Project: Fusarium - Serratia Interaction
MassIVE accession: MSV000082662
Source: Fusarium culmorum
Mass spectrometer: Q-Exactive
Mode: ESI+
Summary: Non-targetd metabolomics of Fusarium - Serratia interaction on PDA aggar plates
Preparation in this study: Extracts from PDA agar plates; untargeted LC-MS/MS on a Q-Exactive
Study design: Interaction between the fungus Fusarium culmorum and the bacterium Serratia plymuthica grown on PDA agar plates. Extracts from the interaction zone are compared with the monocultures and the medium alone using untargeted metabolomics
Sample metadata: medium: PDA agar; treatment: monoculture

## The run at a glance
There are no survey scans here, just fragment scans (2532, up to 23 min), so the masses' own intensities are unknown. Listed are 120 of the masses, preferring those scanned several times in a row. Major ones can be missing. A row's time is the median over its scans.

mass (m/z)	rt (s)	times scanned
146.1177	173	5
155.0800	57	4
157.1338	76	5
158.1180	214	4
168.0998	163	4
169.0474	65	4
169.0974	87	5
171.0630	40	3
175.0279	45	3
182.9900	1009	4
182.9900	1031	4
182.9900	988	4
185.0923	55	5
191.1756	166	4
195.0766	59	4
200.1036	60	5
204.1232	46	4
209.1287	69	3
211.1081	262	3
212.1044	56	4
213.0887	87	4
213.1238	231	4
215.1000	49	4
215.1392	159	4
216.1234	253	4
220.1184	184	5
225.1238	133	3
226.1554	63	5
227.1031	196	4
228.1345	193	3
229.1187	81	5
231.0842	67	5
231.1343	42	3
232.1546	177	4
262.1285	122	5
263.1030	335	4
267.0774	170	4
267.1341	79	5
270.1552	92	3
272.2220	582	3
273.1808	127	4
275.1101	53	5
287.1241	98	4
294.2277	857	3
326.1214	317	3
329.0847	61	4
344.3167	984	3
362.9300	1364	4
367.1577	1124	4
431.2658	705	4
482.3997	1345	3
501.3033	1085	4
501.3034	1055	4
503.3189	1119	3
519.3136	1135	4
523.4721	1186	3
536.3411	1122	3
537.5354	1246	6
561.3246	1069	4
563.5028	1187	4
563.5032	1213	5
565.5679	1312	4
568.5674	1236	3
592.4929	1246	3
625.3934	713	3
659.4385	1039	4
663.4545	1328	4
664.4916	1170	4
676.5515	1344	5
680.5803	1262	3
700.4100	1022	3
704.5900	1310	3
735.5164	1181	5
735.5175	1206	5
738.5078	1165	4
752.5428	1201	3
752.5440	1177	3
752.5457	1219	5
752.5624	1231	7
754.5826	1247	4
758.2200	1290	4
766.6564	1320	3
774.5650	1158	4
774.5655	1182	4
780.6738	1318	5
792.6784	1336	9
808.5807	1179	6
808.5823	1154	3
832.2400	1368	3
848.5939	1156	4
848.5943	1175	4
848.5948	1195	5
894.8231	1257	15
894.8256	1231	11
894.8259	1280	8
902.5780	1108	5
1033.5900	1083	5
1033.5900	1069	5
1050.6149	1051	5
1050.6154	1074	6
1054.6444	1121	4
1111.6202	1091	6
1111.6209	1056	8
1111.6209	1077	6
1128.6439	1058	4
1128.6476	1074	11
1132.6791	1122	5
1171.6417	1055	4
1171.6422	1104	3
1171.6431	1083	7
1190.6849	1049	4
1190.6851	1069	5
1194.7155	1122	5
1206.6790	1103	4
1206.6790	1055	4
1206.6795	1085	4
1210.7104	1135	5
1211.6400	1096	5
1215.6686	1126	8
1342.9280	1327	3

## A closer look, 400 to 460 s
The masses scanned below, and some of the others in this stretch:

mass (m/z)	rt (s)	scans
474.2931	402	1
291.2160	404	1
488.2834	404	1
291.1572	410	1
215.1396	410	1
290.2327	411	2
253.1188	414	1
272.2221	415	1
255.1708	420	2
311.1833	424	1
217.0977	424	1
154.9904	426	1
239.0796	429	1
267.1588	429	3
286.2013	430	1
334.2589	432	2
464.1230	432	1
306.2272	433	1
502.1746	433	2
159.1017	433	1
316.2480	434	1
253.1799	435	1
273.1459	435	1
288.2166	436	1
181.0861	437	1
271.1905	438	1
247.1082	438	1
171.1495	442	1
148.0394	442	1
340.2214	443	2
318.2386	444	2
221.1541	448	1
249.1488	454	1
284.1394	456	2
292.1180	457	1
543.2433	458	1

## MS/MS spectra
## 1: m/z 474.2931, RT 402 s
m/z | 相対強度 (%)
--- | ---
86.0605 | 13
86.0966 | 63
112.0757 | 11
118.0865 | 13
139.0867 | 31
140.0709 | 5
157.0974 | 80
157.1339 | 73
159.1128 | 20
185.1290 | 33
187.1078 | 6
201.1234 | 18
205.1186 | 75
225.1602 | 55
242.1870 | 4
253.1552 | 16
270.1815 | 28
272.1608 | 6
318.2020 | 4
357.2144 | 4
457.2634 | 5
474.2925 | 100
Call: C21H40N5O7+; most likely C21H39N5O7 as [M+H]+. No structure assigned.
Annotated peaks:
- 86.0605 C4H8NO+
- 86.0966 C5H12N+
- 112.0757 C6H10NO+
- 118.0865 C5H12NO2+
- 139.0867 C7H11N2O+
- 140.0709 C7H10NO2+
- 157.0974 C7H13N2O2+
- 157.1339 C8H17N2O+
- 159.1128 C7H15N2O2+
- 185.1290 C9H17N2O2+
- 187.1078 C8H15N2O3+
- 201.1234 C9H17N2O3+
- 205.1186 C8H17N2O4+
- 225.1602 C12H21N2O2+
- 242.1870 C12H24N3O2+
- 253.1552 C13H21N2O3+
- 270.1815 C13H24N3O3+
- 272.1608 C12H22N3O4+
- 318.2020 C14H28N3O5+
- 357.2144 C16H29N4O5+
- 474.2925 C21H40N5O7+ (precursor)

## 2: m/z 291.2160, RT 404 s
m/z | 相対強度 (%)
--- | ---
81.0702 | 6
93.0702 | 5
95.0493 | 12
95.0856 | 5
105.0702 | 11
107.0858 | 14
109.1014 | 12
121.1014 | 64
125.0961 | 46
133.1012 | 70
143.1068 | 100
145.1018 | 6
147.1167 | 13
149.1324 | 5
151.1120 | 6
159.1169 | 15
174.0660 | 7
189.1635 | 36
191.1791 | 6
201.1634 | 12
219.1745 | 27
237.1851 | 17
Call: C15H31O5+; most likely C15H30O5 as [M+H]+. No structure assigned.
Annotated peaks:
- 81.0702 C6H9+
- 93.0702 C7H9+
- 95.0493 C6H7O+
- 95.0856 C7H11+
- 105.0702 C8H9+
- 107.0858 C8H11+
- 109.1014 C8H13+
- 121.1014 C9H13+
- 125.0961 C8H13O+
- 133.1012 C10H13+
- 143.1068 C8H15O2+
- 145.1018 C11H13+
- 147.1167 C11H15+
- 149.1324 C11H17+
- 151.1120 C10H15O+
- 159.1169 C12H15+
- 189.1635 C14H21+
- 191.1791 C14H23+
- 201.1634 C15H21+
- 219.1745 C15H23O+
- 237.1851 C15H25O2+ (3 H2O lost)

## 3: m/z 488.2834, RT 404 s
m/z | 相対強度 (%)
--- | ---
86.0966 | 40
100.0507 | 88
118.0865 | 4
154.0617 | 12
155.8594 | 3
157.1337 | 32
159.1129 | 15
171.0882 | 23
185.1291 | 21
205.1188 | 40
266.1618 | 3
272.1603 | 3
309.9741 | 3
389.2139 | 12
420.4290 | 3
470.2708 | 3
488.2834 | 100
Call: Fragments with one fitting formula: 159.1129 C7H15N2O2+, 157.1337 C8H17N2O+, 100.0507 C3H6N3O+, 86.0966 C5H12N+. Commonly read as 86.0966 (leucine or isoleucine immonium), though other structures fit. No formula scored well. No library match.

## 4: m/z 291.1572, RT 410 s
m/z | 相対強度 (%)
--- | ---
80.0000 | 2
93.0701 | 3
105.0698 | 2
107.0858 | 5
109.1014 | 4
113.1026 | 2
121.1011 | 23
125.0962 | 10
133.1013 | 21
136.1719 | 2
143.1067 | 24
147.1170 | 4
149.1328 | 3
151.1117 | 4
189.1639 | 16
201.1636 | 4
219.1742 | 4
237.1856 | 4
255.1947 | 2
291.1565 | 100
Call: Fragments with one fitting formula: 151.1117 C10H15O+, 149.1328 C11H17+, 147.1170 C11H15+, 143.1067 C8H15O2+, 133.1013 C10H13+, 125.0962 C8H13O+, 121.1011 C9H13+, 109.1014 C8H13+, 107.0858 C8H11+, 105.0698 C8H9+, 93.0701 C7H9+. Formula candidates: C15H24NaO4+ 0.16. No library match.

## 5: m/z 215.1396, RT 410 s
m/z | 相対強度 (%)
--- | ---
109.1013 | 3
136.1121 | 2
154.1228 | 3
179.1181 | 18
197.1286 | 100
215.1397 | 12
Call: Dethiobiotin, C10H18N2O3, [M+H]+, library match (level 2). SMILES CC1NC(=O)NC1CCCCCC(=O)O.
Annotated peaks:
- 109.1013 C8H13+
- 136.1121 C9H14N+ (CH5NO3 lost)
- 154.1228 C9H16NO+ (CH3NO2 lost)
- 179.1181 C10H15N2O+ (2 H2O lost)
- 197.1286 C10H17N2O2+ (H2O lost)
- 215.1397 C10H19N2O3+ (precursor)

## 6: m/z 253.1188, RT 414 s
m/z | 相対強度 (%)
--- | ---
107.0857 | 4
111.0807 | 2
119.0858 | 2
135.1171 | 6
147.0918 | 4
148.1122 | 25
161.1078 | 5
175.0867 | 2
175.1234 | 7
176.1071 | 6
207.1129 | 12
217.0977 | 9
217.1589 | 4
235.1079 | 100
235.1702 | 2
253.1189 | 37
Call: C12H17N2O4+; most likely C12H16N2O4 as [M+H]+. No structure assigned.
Chance of each structure for C12H16N2O4 [M+H]+:
- 3-ethyl-2,5-pyrazinedipropanoic acid, CCc1nc(CCC(=O)O)cnc1CCC(=O)O (16%)
- Cc1nc(CCC(=O)O)c(C)nc1CCC(=O)O (13%)
- OCC1Cc2nc3c(nc2CO1)C(CO)OCC3 (5%)
- other (66%)
Annotated peaks:
- 107.0857 C8H11+
- 135.1171 C10H15+
- 147.0918 C9H11N2+
- 148.1122 C10H14N+
- 161.1078 C10H13N2+ (C2H4O4 lost)
- 175.1234 C11H15N2+ (CH2O4 lost)
- 176.1071 C11H14NO+ (CH3NO3 lost)
- 207.1129 C11H15N2O2+ (CH2O2 lost)
- 217.0977 C12H13N2O2+ (2 H2O lost)
- 235.1079 C12H15N2O3+ (H2O lost)
- 253.1189 C12H17N2O4+ (precursor)

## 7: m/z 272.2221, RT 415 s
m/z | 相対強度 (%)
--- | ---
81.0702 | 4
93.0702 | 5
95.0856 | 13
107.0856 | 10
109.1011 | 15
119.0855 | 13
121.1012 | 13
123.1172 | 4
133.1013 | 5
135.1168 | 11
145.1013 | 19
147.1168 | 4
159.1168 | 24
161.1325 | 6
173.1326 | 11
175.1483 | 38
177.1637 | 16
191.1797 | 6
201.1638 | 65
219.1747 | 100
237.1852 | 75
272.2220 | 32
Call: The ion is C15H30NO3+.
Annotated peaks:
- 93.0702 C7H9+
- 95.0856 C7H11+
- 107.0856 C8H11+
- 109.1011 C8H13+
- 119.0855 C9H11+
- 121.1012 C9H13+
- 133.1013 C10H13+
- 135.1168 C10H15+
- 145.1013 C11H13+
- 147.1168 C11H15+
- 159.1168 C12H15+
- 161.1325 C12H17+
- 173.1326 C13H17+
- 175.1483 C13H19+
- 177.1637 C13H21+
- 191.1797 C14H23+
- 201.1638 C15H21+
- 219.1747 C15H23O+ (2 H2O + NH3 lost)
- 237.1852 C15H25O2+ (H2O + NH3 lost)
- 272.2220 C15H30NO3+ (precursor)

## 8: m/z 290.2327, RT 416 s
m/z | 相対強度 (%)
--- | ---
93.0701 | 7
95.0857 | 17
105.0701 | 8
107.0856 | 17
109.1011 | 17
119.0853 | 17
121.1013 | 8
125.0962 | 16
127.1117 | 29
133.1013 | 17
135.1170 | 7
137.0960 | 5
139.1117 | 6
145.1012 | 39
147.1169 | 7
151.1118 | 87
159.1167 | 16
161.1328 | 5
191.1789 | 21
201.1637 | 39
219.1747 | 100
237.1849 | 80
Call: C15H32NO4+; most likely C15H28O4 as [M+NH4]+. No structure assigned.
Annotated peaks:
- 93.0701 C7H9+
- 95.0857 C7H11+
- 105.0701 C8H9+
- 107.0856 C8H11+
- 109.1011 C8H13+
- 119.0853 C9H11+
- 121.1013 C9H13+
- 125.0962 C8H13O+
- 127.1117 C8H15O+
- 133.1013 C10H13+
- 135.1170 C10H15+
- 137.0960 C9H13O+
- 139.1117 C9H15O+
- 145.1012 C11H13+
- 147.1169 C11H15+
- 151.1118 C10H15O+
- 159.1167 C12H15+
- 161.1328 C12H17+
- 191.1789 C14H23+
- 201.1637 C15H21+
- 219.1747 C15H23O+
- 237.1849 C15H25O2+ (2 H2O + NH3 lost)

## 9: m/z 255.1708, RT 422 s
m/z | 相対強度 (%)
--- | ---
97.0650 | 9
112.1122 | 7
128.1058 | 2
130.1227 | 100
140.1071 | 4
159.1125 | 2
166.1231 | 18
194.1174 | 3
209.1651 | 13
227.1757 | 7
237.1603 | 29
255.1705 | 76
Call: C13H23N2O3+; most likely C13H22N2O3 as [M+H]+. No structure assigned.
Annotated peaks:
- 97.0650 C6H9O+
- 112.1122 C7H14N+
- 130.1227 C7H16NO+
- 166.1231 C10H16NO+ (C3H7NO2 lost)
- 209.1651 C12H21N2O+ (CH2O2 lost)
- 227.1757 C12H23N2O2+ (CO lost)
- 237.1603 C13H21N2O2+ (H2O lost)
- 255.1705 C13H23N2O3+ (precursor)

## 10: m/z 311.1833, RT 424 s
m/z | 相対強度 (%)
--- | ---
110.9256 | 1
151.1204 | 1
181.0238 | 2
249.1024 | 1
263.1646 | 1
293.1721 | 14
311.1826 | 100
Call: The ion is C15H28NaO5+.
Annotated peaks:
- 293.1721 C15H26NaO4+ (H2O lost)
- 311.1826 C15H28NaO5+ (precursor)

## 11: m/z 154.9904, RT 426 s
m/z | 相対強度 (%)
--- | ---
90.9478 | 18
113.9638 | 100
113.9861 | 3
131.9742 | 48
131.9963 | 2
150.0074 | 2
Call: Likely inorganic or metal-containing ion.

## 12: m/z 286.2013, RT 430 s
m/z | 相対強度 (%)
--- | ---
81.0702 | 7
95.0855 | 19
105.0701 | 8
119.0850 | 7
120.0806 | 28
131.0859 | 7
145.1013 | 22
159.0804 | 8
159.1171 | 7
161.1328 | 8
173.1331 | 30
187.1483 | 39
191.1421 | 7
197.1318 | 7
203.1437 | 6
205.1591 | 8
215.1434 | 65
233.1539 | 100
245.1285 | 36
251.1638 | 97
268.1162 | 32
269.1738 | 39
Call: The ion is C15H28NO4+.
Annotated peaks:
- 81.0702 C6H9+
- 95.0855 C7H11+
- 105.0701 C8H9+
- 119.0850 C9H11+
- 131.0859 C10H11+
- 145.1013 C11H13+
- 159.1171 C12H15+
- 161.1328 C12H17+
- 173.1331 C13H17+
- 187.1483 C14H19+
- 197.1318 C15H17+
- 203.1437 C14H19O+
- 205.1591 C14H21O+
- 215.1434 C15H19O+
- 233.1539 C15H21O2+ (2 H2O + NH3 lost)
- 251.1638 C15H23O3+ (H2O + NH3 lost)

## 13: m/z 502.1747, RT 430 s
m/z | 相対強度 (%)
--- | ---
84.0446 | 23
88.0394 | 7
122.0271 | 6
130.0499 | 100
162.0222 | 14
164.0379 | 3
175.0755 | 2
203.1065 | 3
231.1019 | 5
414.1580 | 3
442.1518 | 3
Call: C22H32NO10S+; most likely C22H31NO10S as [M+H]+. No structure assigned.
Chance of each structure for C22H31NO10S [M+H]+:
- CC(=O)NC(CSC1C(C)C(=O)C(O)C2(CO)C1OC1C(OC(C)=O)CC2(C)C12CO2)C(=O)O (in silico) (13%)
- CC(=O)NC(CSC1C(C)C(=O)C(OC(C)=O)C2(CO)C1OC1C(O)CC2(C)C12CO2)C(=O)O (in silico) (4%)
- other (83%)
Annotated peaks:
- 84.0446 C4H6NO+
- 88.0394 C3H6NO2+
- 122.0271 C3H8NO2S+
- 130.0499 C5H8NO3+
- 162.0222 C5H8NO3S+
- 231.1019 C14H15O3+

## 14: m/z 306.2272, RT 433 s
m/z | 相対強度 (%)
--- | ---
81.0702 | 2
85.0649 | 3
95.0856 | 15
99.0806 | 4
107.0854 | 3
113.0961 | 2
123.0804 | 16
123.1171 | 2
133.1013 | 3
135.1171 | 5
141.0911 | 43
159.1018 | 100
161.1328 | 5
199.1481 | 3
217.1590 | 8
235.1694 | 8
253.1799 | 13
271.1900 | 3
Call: Tentative composition C15H32NO5+. Another ion of the same compound would help confirm this.
Annotated peaks:
- 95.0856 C7H11+
- 99.0806 C6H11O+
- 123.0804 C8H11O+
- 135.1171 C10H15+
- 141.0911 C8H13O2+
- 159.1018 C8H15O3+
- 161.1328 C12H17+
- 217.1590 C15H21O+
- 235.1694 C15H23O2+
- 253.1799 C15H25O3+ (2 H2O + NH3 lost)

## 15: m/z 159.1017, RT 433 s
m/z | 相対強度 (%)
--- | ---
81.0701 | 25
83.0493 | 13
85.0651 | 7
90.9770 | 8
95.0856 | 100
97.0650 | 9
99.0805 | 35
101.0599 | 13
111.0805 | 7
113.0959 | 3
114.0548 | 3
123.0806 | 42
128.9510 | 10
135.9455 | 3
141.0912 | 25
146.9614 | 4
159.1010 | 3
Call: The ion is C8H15O3+.
Annotated peaks:
- 81.0701 C6H9+ (C2H6O3 lost)
- 83.0493 C5H7O+ (C3H8O2 lost)
- 85.0651 C5H9O+ (C3H6O2 lost)
- 95.0856 C7H11+ (CH2O2 + H2O lost)
- 97.0650 C6H9O+ (C2H6O2 lost)
- 99.0805 C6H11O+ (C2H4O2 lost)
- 101.0599 C5H9O2+ (C3H6O lost)
- 111.0805 C7H11O+ (CH4O2 lost)
- 123.0806 C8H11O+ (2 H2O lost)
- 141.0912 C8H13O2+ (H2O lost)
- 159.1010 C8H15O3+ (precursor)

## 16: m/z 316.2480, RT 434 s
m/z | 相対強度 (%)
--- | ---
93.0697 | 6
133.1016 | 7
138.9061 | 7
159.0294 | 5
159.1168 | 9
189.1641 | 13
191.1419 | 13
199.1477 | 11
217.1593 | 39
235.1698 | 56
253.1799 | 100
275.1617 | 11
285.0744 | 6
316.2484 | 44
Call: C17H34NO4+; most likely C17H30O4 as [M+NH4]+. No structure assigned.
Annotated peaks:
- 93.0697 C7H9+
- 133.1016 C10H13+
- 159.1168 C12H15+
- 189.1641 C14H21+
- 199.1477 C15H19+
- 217.1593 C15H21O+
- 235.1698 C15H23O2+
- 253.1799 C15H25O3+
- 316.2484 C17H34NO4+ (precursor)

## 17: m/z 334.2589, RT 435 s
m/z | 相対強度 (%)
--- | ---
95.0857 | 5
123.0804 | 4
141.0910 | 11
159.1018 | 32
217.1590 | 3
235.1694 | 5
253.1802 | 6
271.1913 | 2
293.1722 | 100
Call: The ion is C17H36NO5+. Much of the strong signal is not assigned to this ion.

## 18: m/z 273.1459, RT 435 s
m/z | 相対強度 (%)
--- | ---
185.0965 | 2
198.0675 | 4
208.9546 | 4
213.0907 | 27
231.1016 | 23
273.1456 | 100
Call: Tentative composition C15H22NaO3+. Another ion of the same compound would help confirm this.

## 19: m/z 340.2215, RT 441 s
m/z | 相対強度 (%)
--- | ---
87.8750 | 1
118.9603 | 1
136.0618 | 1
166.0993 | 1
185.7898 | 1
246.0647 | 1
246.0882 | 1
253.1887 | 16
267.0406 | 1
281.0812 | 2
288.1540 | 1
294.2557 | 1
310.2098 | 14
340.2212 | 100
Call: C15H31N3NaO4+; most likely C15H31N3O4 as [M+Na]+. No structure assigned. Another ion of the same compound would help confirm this.
Annotated peaks:
- 253.1887 C12H26N2NaO2+ (C3H5NO2 lost)
- 310.2098 C14H29N3NaO3+ (CH2O lost)
- 340.2212 C15H31N3NaO4+ (precursor)

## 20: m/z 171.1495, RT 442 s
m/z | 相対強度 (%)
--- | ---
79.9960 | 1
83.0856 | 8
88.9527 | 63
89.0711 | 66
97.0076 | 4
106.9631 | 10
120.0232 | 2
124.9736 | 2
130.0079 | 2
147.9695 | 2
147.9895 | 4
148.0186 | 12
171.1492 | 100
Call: C9H19N2O+; most likely C9H18N2O as [M+H]+. No structure assigned.

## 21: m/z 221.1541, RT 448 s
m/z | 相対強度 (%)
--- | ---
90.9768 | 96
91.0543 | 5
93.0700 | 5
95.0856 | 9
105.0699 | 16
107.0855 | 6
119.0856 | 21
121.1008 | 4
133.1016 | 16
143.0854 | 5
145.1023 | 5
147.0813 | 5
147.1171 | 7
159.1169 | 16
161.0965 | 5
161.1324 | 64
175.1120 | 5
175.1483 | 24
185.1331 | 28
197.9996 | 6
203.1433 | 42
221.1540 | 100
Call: The ion is C14H21O2+.
Annotated peaks:
- 91.0543 C7H7+
- 93.0700 C7H9+
- 95.0856 C7H11+
- 105.0699 C8H9+
- 107.0855 C8H11+
- 119.0856 C9H11+
- 121.1008 C9H13+
- 133.1016 C10H13+ (C4H8O2 lost)
- 143.0854 C11H11+
- 145.1023 C11H13+ (C3H8O2 lost)
- 147.0813 C10H11O+ (C4H10O lost)
- 147.1171 C11H15+ (C3H6O2 lost)
- 159.1169 C12H15+ (C2H6O2 lost)
- 161.0965 C11H13O+ (C3H8O lost)
- 161.1324 C12H17+ (C2H4O2 lost)
- 175.1120 C12H15O+ (C2H6O lost)
- 175.1483 C13H19+ (CH2O2 lost)
- 185.1331 C14H17+ (2 H2O lost)
- 203.1433 C14H19O+ (H2O lost)
- 221.1540 C14H21O2+ (precursor)

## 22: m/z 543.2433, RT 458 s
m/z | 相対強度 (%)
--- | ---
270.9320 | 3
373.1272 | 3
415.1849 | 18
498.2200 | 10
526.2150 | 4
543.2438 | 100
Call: Tentative composition C25H36N4NaO8+.
Chance of each structure for C25H36N4O8 [M+Na]+:
- Fusaristatin F, C=C1NC(=O)C(C)C(CCC(C)C(=O)C=CC(C)=O)OC(=O)C(CCC(N)=O)NC(=O)C(C)CNC1=O (25%)
- other (75%)
Annotated peaks:
- 415.1849 C20H28N2NaO6+
- 498.2200 C24H33N3NaO7+ (CH3NO lost)
- 526.2150 C25H33N3NaO8+ (NH3 lost)
- 543.2438 C25H36N4NaO8+ (precursor)

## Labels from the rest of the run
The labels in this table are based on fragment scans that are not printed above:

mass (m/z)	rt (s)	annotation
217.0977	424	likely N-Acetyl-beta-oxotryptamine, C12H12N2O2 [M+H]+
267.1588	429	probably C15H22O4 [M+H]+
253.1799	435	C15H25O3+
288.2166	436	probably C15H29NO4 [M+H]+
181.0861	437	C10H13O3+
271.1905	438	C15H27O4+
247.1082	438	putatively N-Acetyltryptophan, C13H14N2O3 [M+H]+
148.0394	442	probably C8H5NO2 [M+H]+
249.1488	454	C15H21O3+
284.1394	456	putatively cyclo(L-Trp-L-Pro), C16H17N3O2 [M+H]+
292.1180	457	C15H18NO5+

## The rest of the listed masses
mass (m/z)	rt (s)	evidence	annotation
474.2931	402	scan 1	probably C21H39N5O7 [M+H]+
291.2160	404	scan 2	probably C15H30O5 [M+H]+
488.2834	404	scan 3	not assigned
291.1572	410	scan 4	not assigned
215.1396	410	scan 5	putatively Dethiobiotin, C10H18N2O3 [M+H]+
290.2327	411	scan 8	probably C15H28O4 [M+NH4]+
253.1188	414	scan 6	probably C12H16N2O4 [M+H]+
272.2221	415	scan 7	C15H30NO3+
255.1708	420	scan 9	probably C13H22N2O3 [M+H]+
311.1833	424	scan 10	C15H28NaO5+
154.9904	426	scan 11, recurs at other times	probably an inorganic or metal-containing ion (perhaps background, or a peak's tail)
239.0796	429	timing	probably [M+Na]+ of the molecule that gives 217.0977 (likely N-Acetyl-beta-oxotryptamine)
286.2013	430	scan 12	C15H28NO4+
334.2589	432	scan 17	probably C17H36NO5+ (the spectrum may be mixed)
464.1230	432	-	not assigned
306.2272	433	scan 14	tentatively C15H32NO5+
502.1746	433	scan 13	probably C22H31NO10S [M+H]+
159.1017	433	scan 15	C8H15O3+
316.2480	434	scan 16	probably C17H30O4 [M+NH4]+
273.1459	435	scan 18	tentatively C15H22NaO3+
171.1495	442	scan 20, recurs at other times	probably C9H18N2O [M+H]+ (perhaps background, or a peak's tail)
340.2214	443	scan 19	probably C15H31N3O4 [M+Na]+
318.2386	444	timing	probably [M+H]+ of the molecule that gives 340.2214 (C15H31N3O4)
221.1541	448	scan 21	C14H21O2+
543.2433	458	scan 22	tentatively C25H36N4NaO8+

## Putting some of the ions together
- At 424 s, 2 masses probably come from one molecule, likely N-Acetyl-beta-oxotryptamine (C12H12N2O2): 217.0977 [M+H]+ and 239.0796 [M+Na]+.
- At 443 s, 2 masses probably come from one molecule, C15H31N3O4: 340.2214 [M+Na]+ and 318.2386 [M+H]+.